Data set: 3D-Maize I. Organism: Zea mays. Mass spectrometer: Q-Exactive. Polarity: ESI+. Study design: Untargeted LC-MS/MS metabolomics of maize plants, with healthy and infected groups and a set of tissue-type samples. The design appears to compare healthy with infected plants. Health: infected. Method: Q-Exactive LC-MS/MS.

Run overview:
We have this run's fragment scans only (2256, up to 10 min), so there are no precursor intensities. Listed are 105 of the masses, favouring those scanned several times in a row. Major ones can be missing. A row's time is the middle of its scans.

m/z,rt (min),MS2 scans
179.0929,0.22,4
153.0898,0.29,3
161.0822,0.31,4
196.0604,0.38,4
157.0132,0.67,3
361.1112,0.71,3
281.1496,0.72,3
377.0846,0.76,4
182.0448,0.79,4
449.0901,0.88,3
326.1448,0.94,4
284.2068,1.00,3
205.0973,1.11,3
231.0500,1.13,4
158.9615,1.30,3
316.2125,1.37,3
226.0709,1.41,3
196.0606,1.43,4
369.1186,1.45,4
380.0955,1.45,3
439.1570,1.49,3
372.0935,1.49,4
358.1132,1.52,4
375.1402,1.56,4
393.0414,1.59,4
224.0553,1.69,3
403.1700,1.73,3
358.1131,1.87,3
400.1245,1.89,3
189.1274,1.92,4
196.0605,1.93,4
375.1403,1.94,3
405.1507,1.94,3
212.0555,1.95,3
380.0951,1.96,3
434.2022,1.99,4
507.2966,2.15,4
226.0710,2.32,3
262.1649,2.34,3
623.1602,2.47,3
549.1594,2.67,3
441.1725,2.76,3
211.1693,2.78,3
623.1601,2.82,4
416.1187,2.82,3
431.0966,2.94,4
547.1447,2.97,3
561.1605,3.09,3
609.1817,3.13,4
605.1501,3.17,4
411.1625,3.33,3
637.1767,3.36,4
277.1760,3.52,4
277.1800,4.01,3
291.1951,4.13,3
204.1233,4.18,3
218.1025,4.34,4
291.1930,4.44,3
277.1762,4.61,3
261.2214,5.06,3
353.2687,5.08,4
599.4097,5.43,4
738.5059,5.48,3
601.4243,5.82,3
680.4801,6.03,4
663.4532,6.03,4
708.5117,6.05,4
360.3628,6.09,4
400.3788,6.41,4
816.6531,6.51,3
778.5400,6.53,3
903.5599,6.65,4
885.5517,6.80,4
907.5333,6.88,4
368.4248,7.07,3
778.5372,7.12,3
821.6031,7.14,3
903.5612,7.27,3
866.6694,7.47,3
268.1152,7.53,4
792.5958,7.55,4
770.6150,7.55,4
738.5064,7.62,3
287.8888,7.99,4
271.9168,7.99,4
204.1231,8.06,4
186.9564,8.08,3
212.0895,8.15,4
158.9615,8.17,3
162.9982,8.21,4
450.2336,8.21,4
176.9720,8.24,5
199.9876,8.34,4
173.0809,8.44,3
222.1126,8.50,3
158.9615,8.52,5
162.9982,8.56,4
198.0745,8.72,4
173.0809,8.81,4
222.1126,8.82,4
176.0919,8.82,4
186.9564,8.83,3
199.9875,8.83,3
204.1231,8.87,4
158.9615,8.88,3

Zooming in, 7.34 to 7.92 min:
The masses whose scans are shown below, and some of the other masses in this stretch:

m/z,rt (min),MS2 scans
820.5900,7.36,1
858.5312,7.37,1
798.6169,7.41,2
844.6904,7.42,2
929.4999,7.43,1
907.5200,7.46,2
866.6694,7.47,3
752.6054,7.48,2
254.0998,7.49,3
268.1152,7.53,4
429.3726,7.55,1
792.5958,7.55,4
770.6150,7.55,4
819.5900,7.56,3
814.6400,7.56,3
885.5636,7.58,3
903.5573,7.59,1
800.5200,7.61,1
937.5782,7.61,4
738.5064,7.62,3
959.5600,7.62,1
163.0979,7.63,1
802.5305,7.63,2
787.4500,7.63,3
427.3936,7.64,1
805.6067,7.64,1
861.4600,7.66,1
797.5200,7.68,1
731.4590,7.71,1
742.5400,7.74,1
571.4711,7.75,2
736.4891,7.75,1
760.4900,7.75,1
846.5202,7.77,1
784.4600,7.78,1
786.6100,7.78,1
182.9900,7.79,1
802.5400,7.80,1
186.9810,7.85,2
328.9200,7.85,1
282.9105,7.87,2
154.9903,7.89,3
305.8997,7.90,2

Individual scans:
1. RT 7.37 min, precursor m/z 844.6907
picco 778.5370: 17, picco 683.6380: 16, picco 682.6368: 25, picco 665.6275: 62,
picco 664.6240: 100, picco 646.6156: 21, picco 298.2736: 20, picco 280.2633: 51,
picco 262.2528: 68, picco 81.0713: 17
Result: A weak lead: HexCer 42:1;O4, C48H93NO10, [M+H]+. Confidence 0.60.
Peaks:
  262.2528: C18H32N+
  280.2633: C18H34NO+
  298.2736: C18H36NO2+
  646.6156: C42H80NO3+ loss of C6H14O7
  664.6240: C42H82NO4+ loss of C6H12O6
  682.6368: C42H84NO5+ loss of C6H10O5

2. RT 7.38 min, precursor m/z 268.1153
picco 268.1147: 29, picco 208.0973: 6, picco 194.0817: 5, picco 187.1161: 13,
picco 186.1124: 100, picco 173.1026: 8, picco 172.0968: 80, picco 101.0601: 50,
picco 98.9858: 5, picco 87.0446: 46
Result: C11H19NNaO5+; most likely C11H19NO5 as [M+Na]+. No structure assigned. Confidence 0.81. Likely class: Carboxylic acids and derivatives. Another ion of the same compound would help confirm this.
Peaks:
  87.0446: C4H7O2+ loss of C7H12NNaO3
  101.0601: C5H9O2+ loss of C6H10NNaO3
  172.0968: C8H14NO3+ loss of C3H5NaO2
  186.1124: C9H16NO3+ loss of C2H3NaO2
  194.0817: C10H12NO3+
  208.0973: C11H14NO3+
  268.1147: C11H19NNaO5+ (precursor)

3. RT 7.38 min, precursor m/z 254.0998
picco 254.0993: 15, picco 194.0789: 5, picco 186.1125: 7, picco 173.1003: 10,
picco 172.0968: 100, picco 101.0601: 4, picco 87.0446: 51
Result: Tentatively 2-[acetyl(2-acetyloxyethyl)amino]ethyl acetate, CC(=O)OCCN(CCOC(C)=O)C(C)=O (C10H17NO5, [M+Na]+). Confidence 0.65. Likely class: Carboxylic acids and derivatives.
Candidates for C10H17NO5 [M+Na]+, with the chance of each:
  2-[acetyl(2-acetyloxyethyl)amino]ethyl acetate, CC(=O)OCCN(CCOC(C)=O)C(C)=O (0.65)
  none of these (0.35)
Peaks:
  87.0446: C4H7O2+ loss of C6H10NNaO3
  101.0601: C5H9O2+ loss of C5H8NNaO3
  172.0968: C8H14NO3+ loss of C2H3NaO2
  186.1125: C9H16NO3+ loss of CHNaO2
  194.0789: C8H13NNaO3+ loss of C2H4O2
  254.0993: C10H17NNaO5+ (precursor)

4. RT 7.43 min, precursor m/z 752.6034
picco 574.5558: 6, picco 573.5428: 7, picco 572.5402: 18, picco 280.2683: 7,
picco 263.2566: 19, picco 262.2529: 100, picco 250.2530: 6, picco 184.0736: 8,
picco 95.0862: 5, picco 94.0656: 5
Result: A weak lead: HexCer 38:3;O2, C44H81NO8, [M+H]+. Confidence 0.51.
Peaks:
  94.0656: C6H8N+
  95.0862: C7H11+
  250.2530: C17H32N+
  262.2529: C18H32N+
  572.5402: C38H70NO2+ loss of C6H12O6
  574.5558: C38H72NO2+ loss of C6H10O6

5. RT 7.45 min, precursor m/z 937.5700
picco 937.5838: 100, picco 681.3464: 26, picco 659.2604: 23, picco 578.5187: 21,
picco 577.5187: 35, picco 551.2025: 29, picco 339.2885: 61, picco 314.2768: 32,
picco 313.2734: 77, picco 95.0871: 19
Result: Not annotated.

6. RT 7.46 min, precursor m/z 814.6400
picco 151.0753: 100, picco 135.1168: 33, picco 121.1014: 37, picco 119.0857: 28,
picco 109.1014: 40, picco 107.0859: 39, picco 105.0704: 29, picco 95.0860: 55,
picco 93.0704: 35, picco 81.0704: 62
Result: Fragments with one fitting formula: 135.1168 C10H15+, 121.1014 C9H13+, 119.0857 C9H11+, 109.1014 C8H13+, 107.0859 C8H11+, 105.0704 C8H9+, 95.0860 C7H11+, 93.0704 C7H9+, 81.0704 C6H9+.

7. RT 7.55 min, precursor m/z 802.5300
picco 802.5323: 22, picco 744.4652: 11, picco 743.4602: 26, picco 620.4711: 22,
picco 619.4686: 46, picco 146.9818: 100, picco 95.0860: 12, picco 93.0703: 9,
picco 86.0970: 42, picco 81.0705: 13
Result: Precursor loses C3H9N to 743.4602. Fragments with one fitting formula: 95.0860 C7H11+, 93.0703 C7H9+, 86.0970 C5H12N+, 81.0705 C6H9+.

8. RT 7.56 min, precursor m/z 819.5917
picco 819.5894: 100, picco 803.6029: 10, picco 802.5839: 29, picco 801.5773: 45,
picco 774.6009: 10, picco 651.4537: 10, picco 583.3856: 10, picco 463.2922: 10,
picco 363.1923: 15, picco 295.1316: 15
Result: Ion formula probably C53H80NaO5+.

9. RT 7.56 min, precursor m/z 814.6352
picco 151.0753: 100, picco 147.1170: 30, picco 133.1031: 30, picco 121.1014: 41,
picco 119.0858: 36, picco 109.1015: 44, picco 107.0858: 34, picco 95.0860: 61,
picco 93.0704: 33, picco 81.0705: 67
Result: Fragments with one fitting formula: 147.1170 C11H15+, 121.1014 C9H13+, 119.0858 C9H11+, 109.1015 C8H13+, 107.0858 C8H11+, 95.0860 C7H11+, 93.0704 C7H9+, 81.0705 C6H9+.

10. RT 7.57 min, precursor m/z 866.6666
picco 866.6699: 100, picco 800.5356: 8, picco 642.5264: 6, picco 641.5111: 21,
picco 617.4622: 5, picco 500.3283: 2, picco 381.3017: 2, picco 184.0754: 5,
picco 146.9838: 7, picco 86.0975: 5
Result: This mass peaks at the same time as that of scan 1, and the two masses fit one molecule, C48H93NO10, as [M+H]+ there and [M+Na]+ here. The ion is then C48H93NNaO10+.

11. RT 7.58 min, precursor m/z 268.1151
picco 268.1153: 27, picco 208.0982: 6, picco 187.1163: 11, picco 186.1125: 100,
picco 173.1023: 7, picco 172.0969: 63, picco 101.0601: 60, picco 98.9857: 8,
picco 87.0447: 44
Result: C11H19NNaO5+; most likely C11H19NO5 as [M+Na]+. No structure assigned. Confidence 0.81. Likely class: Carboxylic acids and derivatives. Another ion of the same compound would help confirm this.
Peaks:
  87.0447: C4H7O2+ loss of C7H12NNaO3
  101.0601: C5H9O2+ loss of C6H10NNaO3
  172.0969: C8H14NO3+ loss of C3H5NaO2
  186.1125: C9H16NO3+ loss of C2H3NaO2
  268.1153: C11H19NNaO5+ (precursor)

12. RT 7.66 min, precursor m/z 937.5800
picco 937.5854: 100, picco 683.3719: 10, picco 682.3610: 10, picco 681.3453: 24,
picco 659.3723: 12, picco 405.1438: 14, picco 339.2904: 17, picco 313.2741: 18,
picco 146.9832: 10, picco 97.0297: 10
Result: Unassigned.

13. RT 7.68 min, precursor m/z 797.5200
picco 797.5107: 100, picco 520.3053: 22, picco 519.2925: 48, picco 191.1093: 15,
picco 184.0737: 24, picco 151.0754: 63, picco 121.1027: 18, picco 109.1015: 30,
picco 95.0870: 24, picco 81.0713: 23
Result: Fragments with one fitting formula: 109.1015 C8H13+.

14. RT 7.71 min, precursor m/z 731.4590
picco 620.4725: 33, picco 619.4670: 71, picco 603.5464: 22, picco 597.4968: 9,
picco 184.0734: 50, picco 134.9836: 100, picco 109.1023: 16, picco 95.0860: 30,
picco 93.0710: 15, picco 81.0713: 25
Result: Fragments with one fitting formula: 95.0860 C7H11+.

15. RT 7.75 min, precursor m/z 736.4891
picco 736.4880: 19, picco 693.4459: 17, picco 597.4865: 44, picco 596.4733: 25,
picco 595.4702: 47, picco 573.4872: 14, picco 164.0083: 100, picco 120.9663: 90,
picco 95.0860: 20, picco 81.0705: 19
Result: C39H72NNaO8P+; most likely C39H72NO8P as [M+Na]+. No structure assigned. Confidence 0.88. Likely class: Glycerophospholipids.
Peaks:
  81.0705: C6H9+
  95.0860: C7H11+
  164.0083: C2H8NNaO4P+
  595.4702: C37H64NaO4+ loss of C2H8NO4P
  693.4459: C37H67NaO8P+ loss of C2H5N
  736.4880: C39H72NNaO8P+ (precursor)

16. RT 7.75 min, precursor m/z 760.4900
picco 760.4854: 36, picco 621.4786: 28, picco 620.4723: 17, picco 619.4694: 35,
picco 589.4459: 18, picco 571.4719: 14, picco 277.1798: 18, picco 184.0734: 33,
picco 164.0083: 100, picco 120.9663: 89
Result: Ion formula probably C41H72NNaO8P+. Confidence 0.83. Likely class: Glycerophospholipids.
Peaks:
  164.0083: C2H8NNaO4P+
  277.1798: C17H25O3+
  619.4694: C39H64NaO4+ loss of C2H8NO4P
  760.4854: C41H72NNaO8P+ (precursor)

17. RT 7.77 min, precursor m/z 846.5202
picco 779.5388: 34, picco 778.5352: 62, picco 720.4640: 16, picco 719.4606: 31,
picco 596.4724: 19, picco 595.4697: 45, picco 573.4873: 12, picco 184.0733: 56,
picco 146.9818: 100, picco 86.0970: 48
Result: Fragments with one fitting formula: 86.0970 C5H12N+.

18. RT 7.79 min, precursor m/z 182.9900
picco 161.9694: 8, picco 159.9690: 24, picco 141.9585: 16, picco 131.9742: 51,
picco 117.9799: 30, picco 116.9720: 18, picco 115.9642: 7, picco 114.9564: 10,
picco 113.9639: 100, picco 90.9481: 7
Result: Reads as inorganic or metal-containing ion. Confidence 0.80.

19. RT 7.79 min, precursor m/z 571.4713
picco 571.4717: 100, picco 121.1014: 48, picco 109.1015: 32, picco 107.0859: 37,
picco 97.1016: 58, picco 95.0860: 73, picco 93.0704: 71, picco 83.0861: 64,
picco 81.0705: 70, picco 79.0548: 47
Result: Ion formula probably C37H63O4+.
Peaks:
  79.0548: C6H7+
  81.0705: C6H9+
  83.0861: C6H11+
  93.0704: C7H9+
  95.0860: C7H11+
  97.1016: C7H13+
  107.0859: C8H11+
  109.1015: C8H13+
  121.1014: C9H13+
  571.4717: C37H63O4+ (precursor)

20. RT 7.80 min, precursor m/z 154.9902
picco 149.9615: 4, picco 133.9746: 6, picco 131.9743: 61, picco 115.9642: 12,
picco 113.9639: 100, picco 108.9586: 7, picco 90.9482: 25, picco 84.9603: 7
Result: Reads as inorganic or metal-containing ion. Confidence 0.80.

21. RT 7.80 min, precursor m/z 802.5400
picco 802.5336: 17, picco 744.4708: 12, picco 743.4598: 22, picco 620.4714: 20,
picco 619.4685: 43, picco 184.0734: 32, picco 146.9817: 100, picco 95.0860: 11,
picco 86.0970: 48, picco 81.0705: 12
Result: Composition C44H78NNaO8P+; not identified further. Confidence 0.97. Likely class: Glycerophospholipids.
Peaks:
  81.0705: C6H9+
  86.0970: C5H12N+
  95.0860: C7H11+
  146.9817: C2H5NaO4P+
  743.4598: C41H69NaO8P+ loss of C3H9N
  744.4708: C41H70NaO8P+•
  802.5336: C44H78NNaO8P+ (precursor)

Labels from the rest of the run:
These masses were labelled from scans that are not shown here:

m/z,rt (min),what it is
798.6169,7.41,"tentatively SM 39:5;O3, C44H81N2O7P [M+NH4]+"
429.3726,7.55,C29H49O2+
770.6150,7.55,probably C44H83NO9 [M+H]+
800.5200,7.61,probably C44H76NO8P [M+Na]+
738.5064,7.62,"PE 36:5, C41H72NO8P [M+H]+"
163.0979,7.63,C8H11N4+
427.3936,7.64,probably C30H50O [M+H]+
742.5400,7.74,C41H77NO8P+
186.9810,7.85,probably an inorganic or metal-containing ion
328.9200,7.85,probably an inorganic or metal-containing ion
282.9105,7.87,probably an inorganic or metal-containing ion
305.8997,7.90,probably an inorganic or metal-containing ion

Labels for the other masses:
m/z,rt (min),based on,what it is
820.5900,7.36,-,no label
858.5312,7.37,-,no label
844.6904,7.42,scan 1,"tentatively HexCer 42:1;O4, C48H93NO10 [M+H]+"
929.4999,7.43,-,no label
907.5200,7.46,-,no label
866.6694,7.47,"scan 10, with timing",probably [M+Na]+ of the molecule that gives 844.6904 (tentatively HexCer 42:1;O4)
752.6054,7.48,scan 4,"tentatively HexCer 38:3;O2, C44H81NO8 [M+H]+"
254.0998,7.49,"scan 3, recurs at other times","tentatively 2-[acetyl(2-acetyloxyethyl)amino]ethyl acetate, C10H17NO5 [M+Na]+, usually a lab contaminant (perhaps background, or a peak's tail)"
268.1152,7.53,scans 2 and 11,probably C11H19NO5 [M+Na]+
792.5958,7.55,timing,probably [M+Na]+ of the molecule that gives 770.6150 (C44H83NO9)
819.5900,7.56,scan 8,tentatively C53H80NaO5+
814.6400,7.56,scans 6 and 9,no label
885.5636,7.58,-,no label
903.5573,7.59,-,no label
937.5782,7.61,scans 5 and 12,no label
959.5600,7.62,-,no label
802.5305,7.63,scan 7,no label
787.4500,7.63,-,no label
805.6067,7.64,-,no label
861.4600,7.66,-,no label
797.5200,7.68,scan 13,no label
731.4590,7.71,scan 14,no label
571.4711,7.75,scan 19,tentatively C37H63O4+
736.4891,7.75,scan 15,probably C39H72NO8P [M+Na]+
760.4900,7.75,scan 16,tentatively C41H72NNaO8P+
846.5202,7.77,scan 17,no label
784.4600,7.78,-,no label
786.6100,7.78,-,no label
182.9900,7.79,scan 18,probably an inorganic or metal-containing ion
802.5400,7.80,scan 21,C44H78NNaO8P+
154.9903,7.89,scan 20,probably an inorganic or metal-containing ion

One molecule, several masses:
- At 7.42 min, 2 masses probably come from one molecule, tentatively HexCer 42:1;O4 (C48H93NO10): 844.6904 [M+H]+ and 866.6694 [M+Na]+.
- At 7.55 min, 2 masses probably come from one molecule, C44H83NO9: 770.6150 [M+H]+ and 792.5958 [M+Na]+.